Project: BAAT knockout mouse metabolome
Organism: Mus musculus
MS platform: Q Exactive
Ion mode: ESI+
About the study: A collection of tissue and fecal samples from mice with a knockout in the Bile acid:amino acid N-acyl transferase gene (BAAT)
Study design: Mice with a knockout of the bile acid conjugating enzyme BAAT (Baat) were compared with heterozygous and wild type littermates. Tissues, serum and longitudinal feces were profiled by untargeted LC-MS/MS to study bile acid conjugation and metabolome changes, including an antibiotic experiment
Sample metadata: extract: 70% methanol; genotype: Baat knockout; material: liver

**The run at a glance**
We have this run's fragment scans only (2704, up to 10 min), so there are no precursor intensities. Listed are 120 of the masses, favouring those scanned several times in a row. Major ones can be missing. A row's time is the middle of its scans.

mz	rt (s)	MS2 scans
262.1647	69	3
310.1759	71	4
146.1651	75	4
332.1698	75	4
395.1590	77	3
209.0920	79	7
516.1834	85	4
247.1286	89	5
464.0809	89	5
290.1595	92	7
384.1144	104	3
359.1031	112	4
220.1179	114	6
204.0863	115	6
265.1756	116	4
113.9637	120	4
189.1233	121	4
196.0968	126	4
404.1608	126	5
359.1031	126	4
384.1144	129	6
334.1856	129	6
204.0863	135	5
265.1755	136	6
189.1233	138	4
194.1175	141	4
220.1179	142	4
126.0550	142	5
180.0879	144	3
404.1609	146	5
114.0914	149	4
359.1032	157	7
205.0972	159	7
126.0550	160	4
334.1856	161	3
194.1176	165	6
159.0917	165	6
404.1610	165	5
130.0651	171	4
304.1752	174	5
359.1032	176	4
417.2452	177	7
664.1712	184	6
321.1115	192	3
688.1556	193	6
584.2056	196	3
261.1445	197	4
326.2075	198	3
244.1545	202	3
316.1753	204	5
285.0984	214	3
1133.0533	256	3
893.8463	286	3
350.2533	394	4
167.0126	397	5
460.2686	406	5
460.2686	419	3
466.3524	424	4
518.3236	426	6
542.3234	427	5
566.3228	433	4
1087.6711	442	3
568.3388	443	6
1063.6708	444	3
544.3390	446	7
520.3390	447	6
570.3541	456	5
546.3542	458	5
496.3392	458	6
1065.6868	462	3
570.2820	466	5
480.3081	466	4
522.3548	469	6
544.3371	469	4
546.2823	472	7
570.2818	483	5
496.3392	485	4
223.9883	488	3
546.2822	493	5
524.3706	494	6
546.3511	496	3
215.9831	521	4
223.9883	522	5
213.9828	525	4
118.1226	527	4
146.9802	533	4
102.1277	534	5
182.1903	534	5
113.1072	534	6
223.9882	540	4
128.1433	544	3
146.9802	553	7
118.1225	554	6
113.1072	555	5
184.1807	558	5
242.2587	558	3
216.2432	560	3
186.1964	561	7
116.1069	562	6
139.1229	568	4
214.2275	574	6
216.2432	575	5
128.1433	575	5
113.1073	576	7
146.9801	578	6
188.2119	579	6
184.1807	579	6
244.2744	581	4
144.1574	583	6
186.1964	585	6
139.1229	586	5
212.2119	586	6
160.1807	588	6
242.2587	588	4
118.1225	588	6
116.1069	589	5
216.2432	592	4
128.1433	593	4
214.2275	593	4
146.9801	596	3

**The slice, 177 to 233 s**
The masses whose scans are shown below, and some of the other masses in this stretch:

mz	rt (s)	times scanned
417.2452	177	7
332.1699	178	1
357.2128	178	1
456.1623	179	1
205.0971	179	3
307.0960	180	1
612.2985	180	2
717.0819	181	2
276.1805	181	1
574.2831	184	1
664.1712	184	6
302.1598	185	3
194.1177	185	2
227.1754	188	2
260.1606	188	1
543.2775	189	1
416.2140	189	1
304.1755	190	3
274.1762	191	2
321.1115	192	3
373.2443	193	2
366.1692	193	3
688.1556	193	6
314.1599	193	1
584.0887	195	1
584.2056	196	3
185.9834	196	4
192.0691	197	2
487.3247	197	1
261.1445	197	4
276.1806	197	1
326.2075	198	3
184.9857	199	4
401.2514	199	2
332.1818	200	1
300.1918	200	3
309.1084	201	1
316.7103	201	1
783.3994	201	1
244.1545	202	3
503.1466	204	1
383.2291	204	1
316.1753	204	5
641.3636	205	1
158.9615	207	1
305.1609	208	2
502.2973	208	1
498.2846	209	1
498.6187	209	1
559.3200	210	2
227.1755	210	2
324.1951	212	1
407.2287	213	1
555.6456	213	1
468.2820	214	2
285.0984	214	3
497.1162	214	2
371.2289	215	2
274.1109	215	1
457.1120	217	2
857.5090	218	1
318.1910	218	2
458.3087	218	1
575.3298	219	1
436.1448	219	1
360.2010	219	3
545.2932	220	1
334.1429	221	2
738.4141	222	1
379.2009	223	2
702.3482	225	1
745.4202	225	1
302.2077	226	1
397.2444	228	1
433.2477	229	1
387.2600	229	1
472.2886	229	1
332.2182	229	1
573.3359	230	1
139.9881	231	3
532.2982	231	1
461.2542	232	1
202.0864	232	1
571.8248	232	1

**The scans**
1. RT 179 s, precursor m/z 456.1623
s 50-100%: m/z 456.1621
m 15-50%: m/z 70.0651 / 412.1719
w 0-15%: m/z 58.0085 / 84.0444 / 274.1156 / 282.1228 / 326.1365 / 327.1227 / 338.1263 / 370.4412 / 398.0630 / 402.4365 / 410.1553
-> Composition C20H22N7O6+; not identified further. Likely class: Pteridines and derivatives.
Peak assignments:
- 70.0651 C4H8N+
- 84.0444 C4H6NO+
- 282.1228 C16H16N3O2+
- 326.1365 C15H16N7O2+
- 410.1553 C19H20N7O4+ (CH2O2 lost)
- 412.1719 C19H22N7O4+ (CO2 lost)
- 456.1621 C20H22N7O6+ (precursor)

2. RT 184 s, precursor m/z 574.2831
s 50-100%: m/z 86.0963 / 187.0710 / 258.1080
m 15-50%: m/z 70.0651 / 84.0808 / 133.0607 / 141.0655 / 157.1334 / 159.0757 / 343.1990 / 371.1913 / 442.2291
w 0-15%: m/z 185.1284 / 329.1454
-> C23H40N7O10+; most likely C23H39N7O10 as [M+H]+. No structure assigned. Likely class: Carboxylic acids and derivatives.
Peak assignments:
- 70.0651 C4H8N+
- 84.0808 C5H10N+
- 86.0963 C5H12N+
- 133.0607 C4H9N2O3+
- 141.0655 C6H9N2O2+
- 157.1334 C8H17N2O+
- 159.0757 C6H11N2O3+
- 185.1284 C9H17N2O2+
- 187.0710 C7H11N2O4+
- 258.1080 C10H16N3O5+
- 442.2291 C19H32N5O7+

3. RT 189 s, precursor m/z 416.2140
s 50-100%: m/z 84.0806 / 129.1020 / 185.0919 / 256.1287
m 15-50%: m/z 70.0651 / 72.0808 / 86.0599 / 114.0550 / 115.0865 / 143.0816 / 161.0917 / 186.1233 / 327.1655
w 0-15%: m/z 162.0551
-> C17H30N5O7+; most likely C17H29N5O7 as [M+H]+. No structure assigned.
Peak assignments:
- 70.0651 C4H8N+
- 72.0808 C4H10N+
- 84.0806 C5H10N+
- 86.0599 C4H8NO+
- 114.0550 C5H8NO2+
- 115.0865 C5H11N2O+
- 129.1020 C6H13N2O+
- 143.0816 C6H11N2O2+
- 161.0917 C6H13N2O3+
- 162.0551 C9H8NO2+
- 185.0919 C8H13N2O3+
- 186.1233 C8H16N3O2+
- 256.1287 C11H18N3O4+
- 327.1655 C14H23N4O5+ (C3H7NO2 lost)

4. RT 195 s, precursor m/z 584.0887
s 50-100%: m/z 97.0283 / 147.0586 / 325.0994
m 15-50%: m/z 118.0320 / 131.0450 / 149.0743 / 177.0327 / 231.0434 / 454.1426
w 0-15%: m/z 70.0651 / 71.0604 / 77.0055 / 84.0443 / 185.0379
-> [M+NH4]+ of C15H24N2O17P2; a weak lead is Uridine diphosphate glucose, O=c1nc(O)ccn1C1OC(COP(=O)(O)OP(=O)(O)OC2OC(CO)C(O)C(O)C2O)C(O)C1O or something close to it. Likely class: Pyrimidine nucleotides.
Peak assignments:
- 70.0651 C4H8N+
- 71.0604 C3H7N2+
- 84.0443 C4H6NO+
- 97.0283 C5H5O2+
- 131.0450 C4H7N2O3+
- 325.0994 C7H22N2O10P+
Chance of each structure for C15H24N2O17P2 [M+NH4]+:
- Uridine diphosphate glucose, O=c1nc(O)ccn1C1OC(COP(=O)(O)OP(=O)(O)OC2OC(CO)C(O)C(O)C2O)C(O)C1O 50%
- something else 50%

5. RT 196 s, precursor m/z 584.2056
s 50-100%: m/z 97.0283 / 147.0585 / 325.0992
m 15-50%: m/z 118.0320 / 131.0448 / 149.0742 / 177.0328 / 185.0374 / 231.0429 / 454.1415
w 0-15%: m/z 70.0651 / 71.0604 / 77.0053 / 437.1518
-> C21H38N5O10S2+; most likely C21H37N5O10S2 as [M+H]+. No structure assigned. This scan alone may not settle the call.
Peak assignments:
- 70.0651 C4H8N+
- 71.0604 C3H7N2+
- 77.0053 C2H5OS+
- 97.0283 C5H5O2+
- 118.0320 C4H8NOS+
- 131.0448 C4H7N2O3+
- 147.0585 C5H11N2OS+
- 149.0742 C5H13N2OS+
- 454.1415 C15H28N5O7S2+
Chance of each structure for C21H37N5O10S2 [M+H]+:
- CC(C)(CO)C(O)C(=O)NCCC(=O)NCCSSCC(NC(=O)CCC(N)C(=O)O)C(=O)NCC(=O)O (in silico) 16%
- something else 84%

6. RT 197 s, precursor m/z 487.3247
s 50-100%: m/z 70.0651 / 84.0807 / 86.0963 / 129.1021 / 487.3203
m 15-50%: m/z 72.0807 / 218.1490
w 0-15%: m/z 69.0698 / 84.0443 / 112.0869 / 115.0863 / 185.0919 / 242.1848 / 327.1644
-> Low-mass fragments fit 129.1021 C6H13N2O+, 115.0863 C5H11N2O+, 112.0869 C5H10N3+, 86.0963 C5H12N+, 84.0807 C5H10N+, 84.0443 C4H6NO+, 72.0807 C4H10N+, 70.0651 C4H8N+, 69.0698 C5H9+. Possible markers: 86.0963 (leucine or isoleucine immonium), 84.0807 (lysine or pipecolate immonium), 70.0651 (proline immonium). Formula: undetermined. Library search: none. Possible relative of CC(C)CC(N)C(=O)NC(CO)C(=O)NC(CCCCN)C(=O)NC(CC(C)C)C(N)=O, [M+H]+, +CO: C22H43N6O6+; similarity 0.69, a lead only.

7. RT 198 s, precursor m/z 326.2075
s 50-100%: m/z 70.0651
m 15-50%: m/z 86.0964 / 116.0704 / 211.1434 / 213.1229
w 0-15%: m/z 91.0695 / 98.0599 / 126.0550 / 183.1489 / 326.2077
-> [M+H]+ of C16H27N3O4; a weak lead is Ile-Pro-Pro, CCC(C)C(N)C(=O)N1CCCC1C(=O)N1CCCC1C(=O)O or something close to it. Likely class: Polypeptides.
Peak assignments:
- 70.0651 C4H8N+
- 86.0964 C5H12N+
- 98.0599 C5H8NO+
- 116.0704 C5H10NO2+
- 183.1489 C10H19N2O+
- 211.1434 C11H19N2O2+
- 213.1229 C10H17N2O3+
- 326.2077 C16H28N3O4+ (precursor)

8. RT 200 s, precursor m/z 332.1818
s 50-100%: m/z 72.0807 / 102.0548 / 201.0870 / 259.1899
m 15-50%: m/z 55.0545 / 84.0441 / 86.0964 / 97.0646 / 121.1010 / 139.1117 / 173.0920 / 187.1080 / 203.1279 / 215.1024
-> C14H26N3O6+; most likely C14H25N3O6 as [M+H]+. No structure assigned.
Peak assignments:
- 55.0545 C4H7+
- 72.0807 C4H10N+
- 84.0441 C4H6NO+
- 86.0964 C5H12N+
- 97.0646 C6H9O+
- 102.0548 C4H8NO2+
- 121.1010 C9H13+
- 139.1117 C9H15O+
- 173.0920 C7H13N2O3+
- 187.1080 C8H15N2O3+
- 201.0870 C8H13N2O4+
- 203.1279 C10H19O4+
- 215.1024 C9H15N2O4+
Chance of each structure for C14H25N3O6 [M+H]+:
- Val-Asp-Val, CC(C)C(N)C(=O)NC(CC(=O)O)C(=O)NC(C(=O)O)C(C)C 18%
- something else 82%

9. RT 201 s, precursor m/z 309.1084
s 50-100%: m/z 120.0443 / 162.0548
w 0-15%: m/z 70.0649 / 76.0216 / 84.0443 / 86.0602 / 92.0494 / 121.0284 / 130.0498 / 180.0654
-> [M+H]+ of C14H16N2O6, probably 2-[(4-acetamidobenzoyl)amino]pentanedioic acid, CC(=O)Nc1ccc(C(=O)NC(CCC(=O)O)C(=O)O)cc1.
Peak assignments:
- 120.0443 C7H6NO+
- 121.0284 C7H5O2+
- 162.0548 C9H8NO2+ (piece *C(=O)c1ccc(NC(C)=O)cc1)
Chance of each structure for C14H16N2O6 [M+H]+:
- 2-[(4-acetamidobenzoyl)amino]pentanedioic acid, CC(=O)Nc1ccc(C(=O)NC(CCC(=O)O)C(=O)O)cc1 75%
- something else 25%

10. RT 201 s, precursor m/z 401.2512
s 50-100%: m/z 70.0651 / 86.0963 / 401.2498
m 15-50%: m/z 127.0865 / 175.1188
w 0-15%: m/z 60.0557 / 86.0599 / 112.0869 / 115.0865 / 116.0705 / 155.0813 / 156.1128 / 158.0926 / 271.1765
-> Best ion formula, uncertain: C17H33N6O5+.
Peak assignments:
- 70.0651 C4H8N+
- 86.0599 C4H8NO+
- 86.0963 C5H12N+
- 112.0869 C5H10N3+
- 115.0865 C5H11N2O+
- 116.0705 C5H10NO2+
- 127.0865 C6H11N2O+
- 155.0813 C7H11N2O2+
- 156.1128 C7H14N3O+
- 158.0926 C6H12N3O2+
- 175.1188 C6H15N4O2+
- 271.1765 C12H23N4O3+
- 401.2498 C17H33N6O5+ (precursor)

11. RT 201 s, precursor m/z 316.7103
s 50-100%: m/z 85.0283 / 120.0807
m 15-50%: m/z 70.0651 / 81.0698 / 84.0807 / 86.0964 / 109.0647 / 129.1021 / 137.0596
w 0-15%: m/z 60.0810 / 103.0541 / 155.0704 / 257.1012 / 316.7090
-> Low-mass fragments fit 109.0647 C7H9O+, 103.0541 C8H7+, 86.0964 C5H12N+, 85.0283 C4H5O2+, 84.0807 C5H10N+, 81.0698 C6H9+, 70.0651 C4H8N+, 60.0810 C3H10N+. Possible markers: 86.0964 (leucine or isoleucine immonium), 85.0283 (the acylcarnitine marker), 84.0807 (lysine or pipecolate immonium). Formula: undetermined. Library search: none.

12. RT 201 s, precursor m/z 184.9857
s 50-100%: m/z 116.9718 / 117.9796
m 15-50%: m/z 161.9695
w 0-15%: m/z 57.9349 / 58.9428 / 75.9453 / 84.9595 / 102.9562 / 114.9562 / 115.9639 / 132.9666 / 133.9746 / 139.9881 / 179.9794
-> Reads as inorganic or metal-containing ion.

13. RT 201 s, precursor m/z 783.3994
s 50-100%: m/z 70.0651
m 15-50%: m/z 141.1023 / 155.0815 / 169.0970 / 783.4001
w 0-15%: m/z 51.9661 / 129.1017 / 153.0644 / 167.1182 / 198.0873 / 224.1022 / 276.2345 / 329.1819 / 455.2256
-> Best ion formula, uncertain: C33H55N10O12+. This ion alone may not settle the call.
Peak assignments:
- 70.0651 C4H8N+
- 129.1017 C6H13N2O+
- 141.1023 C7H13N2O+
- 155.0815 C7H11N2O2+
- 167.1182 C9H15N2O+
- 169.0970 C8H13N2O2+
- 198.0873 C8H12N3O3+
- 224.1022 C10H14N3O3+
- 783.4001 C33H55N10O12+ (precursor)

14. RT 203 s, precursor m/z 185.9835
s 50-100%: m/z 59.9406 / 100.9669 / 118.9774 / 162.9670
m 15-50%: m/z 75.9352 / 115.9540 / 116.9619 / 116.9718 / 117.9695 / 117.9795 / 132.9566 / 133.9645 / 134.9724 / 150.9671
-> Reads as inorganic or metal-containing ion.

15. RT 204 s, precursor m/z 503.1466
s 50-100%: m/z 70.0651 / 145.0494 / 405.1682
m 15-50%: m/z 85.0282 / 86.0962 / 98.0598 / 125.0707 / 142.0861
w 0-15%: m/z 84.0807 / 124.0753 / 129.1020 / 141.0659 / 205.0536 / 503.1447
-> Neutral losses: H3PO4 to 405.1682. Low-mass fragments fit 142.0861 C7H12NO2+, 141.0659 C6H9N2O2+, 129.1020 C6H13N2O+, 125.0707 C6H9N2O+, 98.0598 C5H8NO+, 86.0962 C5H12N+, 85.0282 C4H5O2+, 84.0807 C5H10N+, 70.0651 C4H8N+. Possible markers: 86.0962 (leucine or isoleucine immonium), 70.0651 (proline immonium). Formula: undetermined. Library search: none.

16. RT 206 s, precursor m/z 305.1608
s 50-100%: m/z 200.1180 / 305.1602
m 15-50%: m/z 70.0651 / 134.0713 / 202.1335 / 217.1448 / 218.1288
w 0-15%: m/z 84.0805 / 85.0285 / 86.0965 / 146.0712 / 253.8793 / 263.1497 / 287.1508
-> Neutral losses: C2H2O to 263.1497. Formula candidates: C15H21N4O3+, score 0.88. The first would be C15H20N4O3 as [M+H]+. If C15H21N4O3+: fragment formulas: 287.1508 C15H19N4O2+, 263.1497 C13H19N4O2+, 218.1288 C12H16N3O+, 217.1448 C12H17N4+, 202.1335 C12H16N3+, 200.1180 C12H14N3+, 146.0712 C8H8N3+, 134.0713 C7H8N3+, 86.0965 C5H12N+, 84.0805 C5H10N+, 70.0651 C4H8N+. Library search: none.

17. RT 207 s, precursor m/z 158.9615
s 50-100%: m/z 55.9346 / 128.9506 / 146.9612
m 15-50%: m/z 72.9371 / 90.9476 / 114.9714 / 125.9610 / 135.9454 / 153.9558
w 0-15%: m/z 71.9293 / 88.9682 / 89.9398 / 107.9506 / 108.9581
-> Reads as salt cluster ion.

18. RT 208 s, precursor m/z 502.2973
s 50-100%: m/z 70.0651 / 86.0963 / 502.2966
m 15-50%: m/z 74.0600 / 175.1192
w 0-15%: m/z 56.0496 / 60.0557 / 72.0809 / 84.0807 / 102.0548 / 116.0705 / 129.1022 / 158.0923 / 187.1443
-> C21H40N7O7+; most likely C21H39N7O7 as [M+H]+. No structure assigned. Likely class: Carboxylic acids and derivatives.
Peak assignments:
- 56.0496 C3H6N+
- 70.0651 C4H8N+
- 72.0809 C4H10N+
- 74.0600 C3H8NO+
- 84.0807 C5H10N+
- 86.0963 C5H12N+
- 102.0548 C4H8NO2+
- 116.0705 C5H10NO2+
- 129.1022 C6H13N2O+
- 158.0923 C6H12N3O2+
- 175.1192 C6H15N4O2+
- 187.1443 C9H19N2O2+
- 502.2966 C21H40N7O7+ (precursor)

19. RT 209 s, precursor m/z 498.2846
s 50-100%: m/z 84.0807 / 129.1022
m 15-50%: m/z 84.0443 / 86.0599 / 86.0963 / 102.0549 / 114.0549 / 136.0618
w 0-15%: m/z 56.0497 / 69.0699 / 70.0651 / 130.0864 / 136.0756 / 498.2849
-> Low-mass fragments fit 136.0756 C8H10NO+, 130.0864 C6H12NO2+, 129.1022 C6H13N2O+, 114.0549 C5H8NO2+, 102.0549 C4H8NO2+, 86.0963 C5H12N+, 86.0599 C4H8NO+, 84.0807 C5H10N+, 84.0443 C4H6NO+, 70.0651 C4H8N+, 56.0497 C3H6N+. Possible markers: 86.0963 (leucine or isoleucine immonium), 84.0807 (lysine or pipecolate immonium), 84.0443 (glutamate or glutamine fragment). Formula: undetermined. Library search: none.

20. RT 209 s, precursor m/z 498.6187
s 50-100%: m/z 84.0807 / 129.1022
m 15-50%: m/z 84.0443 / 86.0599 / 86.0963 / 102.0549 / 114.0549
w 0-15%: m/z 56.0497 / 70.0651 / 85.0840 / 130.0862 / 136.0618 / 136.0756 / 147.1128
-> Low-mass fragments fit 147.1128 C6H15N2O2+, 136.0756 C8H10NO+, 130.0862 C6H12NO2+, 129.1022 C6H13N2O+, 114.0549 C5H8NO2+, 102.0549 C4H8NO2+, 86.0963 C5H12N+, 86.0599 C4H8NO+, 84.0807 C5H10N+, 84.0443 C4H6NO+, 70.0651 C4H8N+, 56.0497 C3H6N+. Possible markers: 86.0963 (leucine or isoleucine immonium), 84.0807 (lysine or pipecolate immonium), 84.0443 (glutamate or glutamine fragment). Formula: undetermined. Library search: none.

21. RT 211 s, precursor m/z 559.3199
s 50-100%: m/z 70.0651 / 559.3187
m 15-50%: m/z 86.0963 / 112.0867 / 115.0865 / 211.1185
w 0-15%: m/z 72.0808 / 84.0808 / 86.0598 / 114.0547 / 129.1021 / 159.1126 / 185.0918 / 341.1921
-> Low-mass fragments fit 159.1126 C7H15N2O2+, 129.1021 C6H13N2O+, 115.0865 C5H11N2O+, 114.0547 C5H8NO2+, 112.0867 C5H10N3+, 86.0963 C5H12N+, 86.0598 C4H8NO+, 84.0808 C5H10N+, 72.0808 C4H10N+, 70.0651 C4H8N+. Possible markers: 86.0963 (leucine or isoleucine immonium), 70.0651 (proline immonium). Formula: undetermined. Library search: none.

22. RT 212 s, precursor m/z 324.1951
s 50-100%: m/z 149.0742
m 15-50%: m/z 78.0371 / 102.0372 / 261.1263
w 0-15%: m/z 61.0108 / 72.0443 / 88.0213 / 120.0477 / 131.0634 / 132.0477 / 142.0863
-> Low-mass fragments fit 72.0443 C3H6NO+. Formula candidates: C13H30N3O4S+, score 0.34. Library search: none.

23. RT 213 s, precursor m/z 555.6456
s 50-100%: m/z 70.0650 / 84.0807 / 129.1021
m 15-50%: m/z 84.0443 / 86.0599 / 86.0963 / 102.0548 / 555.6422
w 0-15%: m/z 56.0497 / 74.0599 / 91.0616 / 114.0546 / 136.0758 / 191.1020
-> Low-mass fragments fit 136.0758 C8H10NO+, 129.1021 C6H13N2O+, 114.0546 C5H8NO2+, 102.0548 C4H8NO2+, 86.0963 C5H12N+, 86.0599 C4H8NO+, 84.0807 C5H10N+, 84.0443 C4H6NO+, 74.0599 C3H8NO+, 70.0650 C4H8N+, 56.0497 C3H6N+. Possible markers: 86.0963 (leucine or isoleucine immonium), 84.0807 (lysine or pipecolate immonium), 84.0443 (glutamate or glutamine fragment). Formula: undetermined. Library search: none.

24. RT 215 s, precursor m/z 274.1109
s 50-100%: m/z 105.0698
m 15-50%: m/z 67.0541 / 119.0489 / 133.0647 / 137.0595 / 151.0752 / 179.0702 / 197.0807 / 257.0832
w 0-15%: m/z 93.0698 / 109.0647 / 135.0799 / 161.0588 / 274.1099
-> Best ion formula, uncertain: C12H20NO4S+.
Peak assignments:
- 67.0541 C5H7+
- 93.0698 C7H9+
- 105.0698 C8H9+
- 109.0647 C7H9O+
- 119.0489 C8H7O+
- 133.0647 C9H9O+
- 135.0799 C9H11O+
- 137.0595 C8H9O2+
- 151.0752 C9H11O2+
- 161.0588 C10H9O2+
- 179.0702 C10H11O3+
- 197.0807 C10H13O4+ (C2H7NS lost)
- 257.0832 C12H17O4S+ (NH3 lost)
- 274.1099 C12H20NO4S+ (precursor)

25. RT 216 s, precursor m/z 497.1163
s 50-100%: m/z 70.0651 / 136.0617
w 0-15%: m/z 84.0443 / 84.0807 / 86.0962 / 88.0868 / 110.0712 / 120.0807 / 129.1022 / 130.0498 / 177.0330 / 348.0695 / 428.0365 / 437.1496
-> Low-mass fragments fit 136.0617 C5H6N5+, 130.0498 C5H8NO3+, 129.1022 C6H13N2O+, 120.0807 C8H10N+, 110.0712 C5H8N3+, 88.0868 C3H10N3+, 86.0962 C5H12N+, 84.0807 C5H10N+, 84.0443 C4H6NO+, 70.0651 C4H8N+. Possible markers: 136.0617 (protonated adenine), 70.0651 (proline immonium). Formula: undetermined. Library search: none.

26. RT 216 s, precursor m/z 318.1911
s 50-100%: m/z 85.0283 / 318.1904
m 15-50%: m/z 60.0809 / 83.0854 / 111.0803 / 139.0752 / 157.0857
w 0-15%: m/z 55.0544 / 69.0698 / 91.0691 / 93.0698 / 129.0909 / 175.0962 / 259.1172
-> Tentatively the lipid CAR 8:1;O2 (C15H27NO6, [M+H]+).
Peak assignments:
- 55.0544 C4H7+
- 60.0809 C3H10N+
- 69.0698 C5H9+
- 83.0854 C6H11+
- 85.0283 C4H5O2+
- 93.0698 C7H9+
- 111.0803 C7H11O+
- 129.0909 C7H13O2+
- 139.0752 C8H11O2+
- 157.0857 C8H13O3+
- 175.0962 C8H15O4+
- 259.1172 C12H19O6+ (C3H9N lost)
- 318.1904 C15H28NO6+ (precursor)

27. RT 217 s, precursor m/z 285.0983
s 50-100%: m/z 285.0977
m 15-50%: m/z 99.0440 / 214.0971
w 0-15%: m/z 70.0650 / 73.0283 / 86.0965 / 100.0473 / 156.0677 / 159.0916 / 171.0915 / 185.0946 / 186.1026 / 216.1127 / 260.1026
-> Low-mass fragments fit 171.0915 C11H11N2+, 159.0916 C10H11N2+, 99.0440 C5H7O2+, 86.0965 C5H12N+, 73.0283 C3H5O2+, 70.0650 C4H8N+. Possible markers: 159.0916 (tryptophan immonium), 86.0965 (leucine or isoleucine immonium), 70.0650 (proline immonium). Formula candidates: C14H13N4O3+, score 0.45. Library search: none.

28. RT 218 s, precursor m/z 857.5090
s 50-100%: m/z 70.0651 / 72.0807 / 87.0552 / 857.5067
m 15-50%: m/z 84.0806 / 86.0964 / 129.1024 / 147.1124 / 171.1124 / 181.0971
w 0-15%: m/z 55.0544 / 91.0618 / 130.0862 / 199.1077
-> Low-mass fragments fit 147.1124 C6H15N2O2+, 130.0862 C6H12NO2+, 129.1024 C6H13N2O+, 87.0552 C3H7N2O+, 86.0964 C5H12N+, 84.0806 C5H10N+, 72.0807 C4H10N+, 70.0651 C4H8N+, 55.0544 C4H7+. Possible markers: 86.0964 (leucine or isoleucine immonium), 84.0806 (lysine or pipecolate immonium), 70.0651 (proline immonium). Formula: undetermined. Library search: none.

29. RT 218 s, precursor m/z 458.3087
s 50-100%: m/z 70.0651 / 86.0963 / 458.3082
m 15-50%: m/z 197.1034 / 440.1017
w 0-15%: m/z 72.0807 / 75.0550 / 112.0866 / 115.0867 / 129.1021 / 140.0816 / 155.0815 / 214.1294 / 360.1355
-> C20H40N7O5+; most likely C20H39N7O5 as [M+H]+. No structure assigned. This scan alone may not settle the call.
Peak assignments:
- 70.0651 C4H8N+
- 72.0807 C4H10N+
- 75.0550 C2H7N2O+
- 86.0963 C5H12N+
- 112.0866 C5H10N3+
- 115.0867 C5H11N2O+
- 129.1021 C6H13N2O+
- 140.0816 C6H10N3O+
- 155.0815 C7H11N2O2+
- 197.1034 C8H13N4O2+
- 214.1294 C8H16N5O2+
- 458.3082 C20H40N7O5+ (precursor)

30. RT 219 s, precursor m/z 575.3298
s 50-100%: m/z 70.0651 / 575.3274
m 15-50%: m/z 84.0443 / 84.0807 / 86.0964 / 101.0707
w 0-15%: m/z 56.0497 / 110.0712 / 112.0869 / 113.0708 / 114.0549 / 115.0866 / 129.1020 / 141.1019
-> Best ion formula, uncertain: C27H43N8O6+. Likely class: Polypeptides. This scan alone may not settle the call.
Peak assignments:
- 56.0497 C3H6N+
- 70.0651 C4H8N+
- 84.0443 C4H6NO+
- 84.0807 C5H10N+
- 86.0964 C5H12N+
- 101.0707 C4H9N2O+
- 110.0712 C5H8N3+
- 112.0869 C5H10N3+
- 113.0708 C5H9N2O+
- 114.0549 C5H8NO2+
- 115.0866 C5H11N2O+
- 129.1020 C6H13N2O+
- 141.1019 C7H13N2O+
- 575.3274 C27H43N8O6+ (precursor)

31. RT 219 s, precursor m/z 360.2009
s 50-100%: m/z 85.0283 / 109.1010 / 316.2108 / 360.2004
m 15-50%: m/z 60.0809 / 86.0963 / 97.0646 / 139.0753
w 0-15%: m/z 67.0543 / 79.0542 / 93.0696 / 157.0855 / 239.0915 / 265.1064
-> Tentatively the lipid CAR 10:2;O3 (C17H29NO7, [M+H]+).
Peak assignments:
- 60.0809 C3H10N+
- 67.0543 C5H7+
- 79.0542 C6H7+
- 85.0283 C4H5O2+
- 86.0963 C5H12N+
- 93.0696 C7H9+
- 97.0646 C6H9O+
- 109.1010 C8H13+
- 139.0753 C8H11O2+
- 157.0855 C8H13O3+
- 265.1064 C14H17O5+
- 316.2108 C16H30NO5+ (CO2 lost)
- 360.2004 C17H30NO7+ (precursor)

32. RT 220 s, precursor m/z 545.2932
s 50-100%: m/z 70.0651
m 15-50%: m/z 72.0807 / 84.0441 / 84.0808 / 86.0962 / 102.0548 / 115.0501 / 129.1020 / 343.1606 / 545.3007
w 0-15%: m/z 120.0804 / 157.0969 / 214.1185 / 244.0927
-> Best ion formula, uncertain: C23H41N6O9+.
Peak assignments:
- 70.0651 C4H8N+
- 72.0807 C4H10N+
- 84.0441 C4H6NO+
- 84.0808 C5H10N+
- 86.0962 C5H12N+
- 102.0548 C4H8NO2+
- 115.0501 C4H7N2O2+
- 120.0804 C8H10N+
- 129.1020 C6H13N2O+
- 157.0969 C7H13N2O2+
- 214.1185 C9H16N3O3+
- 244.0927 C9H14N3O5+
- 343.1606 C14H23N4O6+

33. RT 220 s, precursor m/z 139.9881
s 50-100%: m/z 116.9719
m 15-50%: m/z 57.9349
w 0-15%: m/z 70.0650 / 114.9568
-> Reads as inorganic or metal-containing ion. This scan alone may not settle the call.

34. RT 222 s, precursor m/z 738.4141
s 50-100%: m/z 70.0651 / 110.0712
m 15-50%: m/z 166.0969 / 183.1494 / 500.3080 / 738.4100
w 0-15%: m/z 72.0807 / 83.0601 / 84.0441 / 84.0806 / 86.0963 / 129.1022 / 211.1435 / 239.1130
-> Best formula C39H53F2N7O5 as [M+H]+; not identified further.
Peak assignments:
- 70.0651 C4H8N+
- 72.0807 C4H10N+
- 83.0601 C4H7N2+
- 84.0441 C4H6NO+
- 84.0806 C5H10N+
- 86.0963 C5H12N+
- 110.0712 C5H8N3+
- 129.1022 C6H13N2O+
- 166.0969 C8H12N3O+
- 183.1494 C10H19N2O+
- 211.1435 C11H19N2O2+
- 239.1130 C10H15N4O3+
- 738.4100 C39H54F2N7O5+ (precursor)

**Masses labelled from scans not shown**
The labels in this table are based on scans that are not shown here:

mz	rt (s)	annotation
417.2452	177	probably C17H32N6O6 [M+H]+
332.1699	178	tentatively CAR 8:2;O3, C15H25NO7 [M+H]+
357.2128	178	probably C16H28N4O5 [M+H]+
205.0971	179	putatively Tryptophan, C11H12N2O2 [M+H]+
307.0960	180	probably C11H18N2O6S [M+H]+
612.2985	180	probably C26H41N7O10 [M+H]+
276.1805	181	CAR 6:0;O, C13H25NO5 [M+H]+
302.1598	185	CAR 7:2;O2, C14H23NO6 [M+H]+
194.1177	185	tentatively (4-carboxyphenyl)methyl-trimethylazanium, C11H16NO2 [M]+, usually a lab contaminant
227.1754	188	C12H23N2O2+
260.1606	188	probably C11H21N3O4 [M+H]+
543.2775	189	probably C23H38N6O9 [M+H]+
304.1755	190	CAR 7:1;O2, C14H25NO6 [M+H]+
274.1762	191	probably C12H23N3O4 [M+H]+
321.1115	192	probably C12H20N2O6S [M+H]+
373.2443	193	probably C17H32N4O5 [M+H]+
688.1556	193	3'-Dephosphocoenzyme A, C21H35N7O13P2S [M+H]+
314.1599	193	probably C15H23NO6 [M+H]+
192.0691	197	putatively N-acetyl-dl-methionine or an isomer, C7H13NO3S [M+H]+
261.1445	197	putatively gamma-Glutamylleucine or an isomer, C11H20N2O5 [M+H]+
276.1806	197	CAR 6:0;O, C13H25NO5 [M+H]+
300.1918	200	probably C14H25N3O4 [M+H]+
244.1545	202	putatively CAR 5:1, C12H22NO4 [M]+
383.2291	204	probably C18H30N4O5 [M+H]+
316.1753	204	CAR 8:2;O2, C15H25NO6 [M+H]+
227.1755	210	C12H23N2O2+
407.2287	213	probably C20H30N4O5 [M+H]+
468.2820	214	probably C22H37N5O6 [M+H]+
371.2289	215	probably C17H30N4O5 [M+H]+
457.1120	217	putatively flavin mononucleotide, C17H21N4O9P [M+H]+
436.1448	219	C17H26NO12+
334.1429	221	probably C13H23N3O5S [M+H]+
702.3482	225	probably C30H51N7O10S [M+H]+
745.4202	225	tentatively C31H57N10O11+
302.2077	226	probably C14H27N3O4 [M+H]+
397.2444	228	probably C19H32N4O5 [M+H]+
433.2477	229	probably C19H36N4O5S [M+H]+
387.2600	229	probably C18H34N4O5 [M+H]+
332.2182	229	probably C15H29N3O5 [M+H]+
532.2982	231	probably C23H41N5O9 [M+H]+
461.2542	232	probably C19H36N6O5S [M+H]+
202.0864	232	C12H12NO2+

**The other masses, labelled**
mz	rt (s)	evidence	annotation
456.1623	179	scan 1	C20H22N7O6+
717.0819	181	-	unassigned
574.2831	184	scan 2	probably C23H39N7O10 [M+H]+
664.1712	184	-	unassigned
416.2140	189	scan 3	probably C17H29N5O7 [M+H]+
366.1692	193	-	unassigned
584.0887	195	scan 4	tentatively Uridine diphosphate glucose or an isomer, C15H24N2O17P2 [M+NH4]+
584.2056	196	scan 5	probably C21H37N5O10S2 [M+H]+
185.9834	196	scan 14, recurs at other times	probably an inorganic or metal-containing ion (perhaps background, or a peak's tail)
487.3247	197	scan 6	unassigned
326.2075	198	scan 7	tentatively Ile-Pro-Pro or an isomer, C16H27N3O4 [M+H]+
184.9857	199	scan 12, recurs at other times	probably an inorganic or metal-containing ion (perhaps background, or a peak's tail)
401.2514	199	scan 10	tentatively C17H33N6O5+
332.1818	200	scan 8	probably C14H25N3O6 [M+H]+
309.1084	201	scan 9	likely 2-[(4-acetamidobenzoyl)amino]pentanedioic acid, C14H16N2O6 [M+H]+
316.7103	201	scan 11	unassigned
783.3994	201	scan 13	tentatively C33H55N10O12+
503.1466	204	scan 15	unassigned
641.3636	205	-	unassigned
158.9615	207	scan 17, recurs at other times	probably a salt cluster ion (perhaps background, or a peak's tail)
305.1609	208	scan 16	unassigned
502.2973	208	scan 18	probably C21H39N7O7 [M+H]+
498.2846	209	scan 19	unassigned
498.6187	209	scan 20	unassigned
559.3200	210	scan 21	unassigned
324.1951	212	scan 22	unassigned
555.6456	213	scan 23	unassigned
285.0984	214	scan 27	unassigned
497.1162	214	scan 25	unassigned
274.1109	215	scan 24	tentatively C12H20NO4S+
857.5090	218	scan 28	unassigned
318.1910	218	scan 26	tentatively CAR 8:1;O2, C15H27NO6 [M+H]+
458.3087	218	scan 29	probably C20H39N7O5 [M+H]+
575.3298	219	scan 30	tentatively C27H43N8O6+
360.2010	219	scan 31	tentatively CAR 10:2;O3, C17H29NO7 [M+H]+
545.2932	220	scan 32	tentatively C23H41N6O9+
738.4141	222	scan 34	probably C39H53F2N7O5 [M+H]+
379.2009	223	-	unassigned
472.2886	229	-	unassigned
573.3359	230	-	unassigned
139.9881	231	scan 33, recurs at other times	probably an inorganic or metal-containing ion (perhaps background, or a peak's tail)
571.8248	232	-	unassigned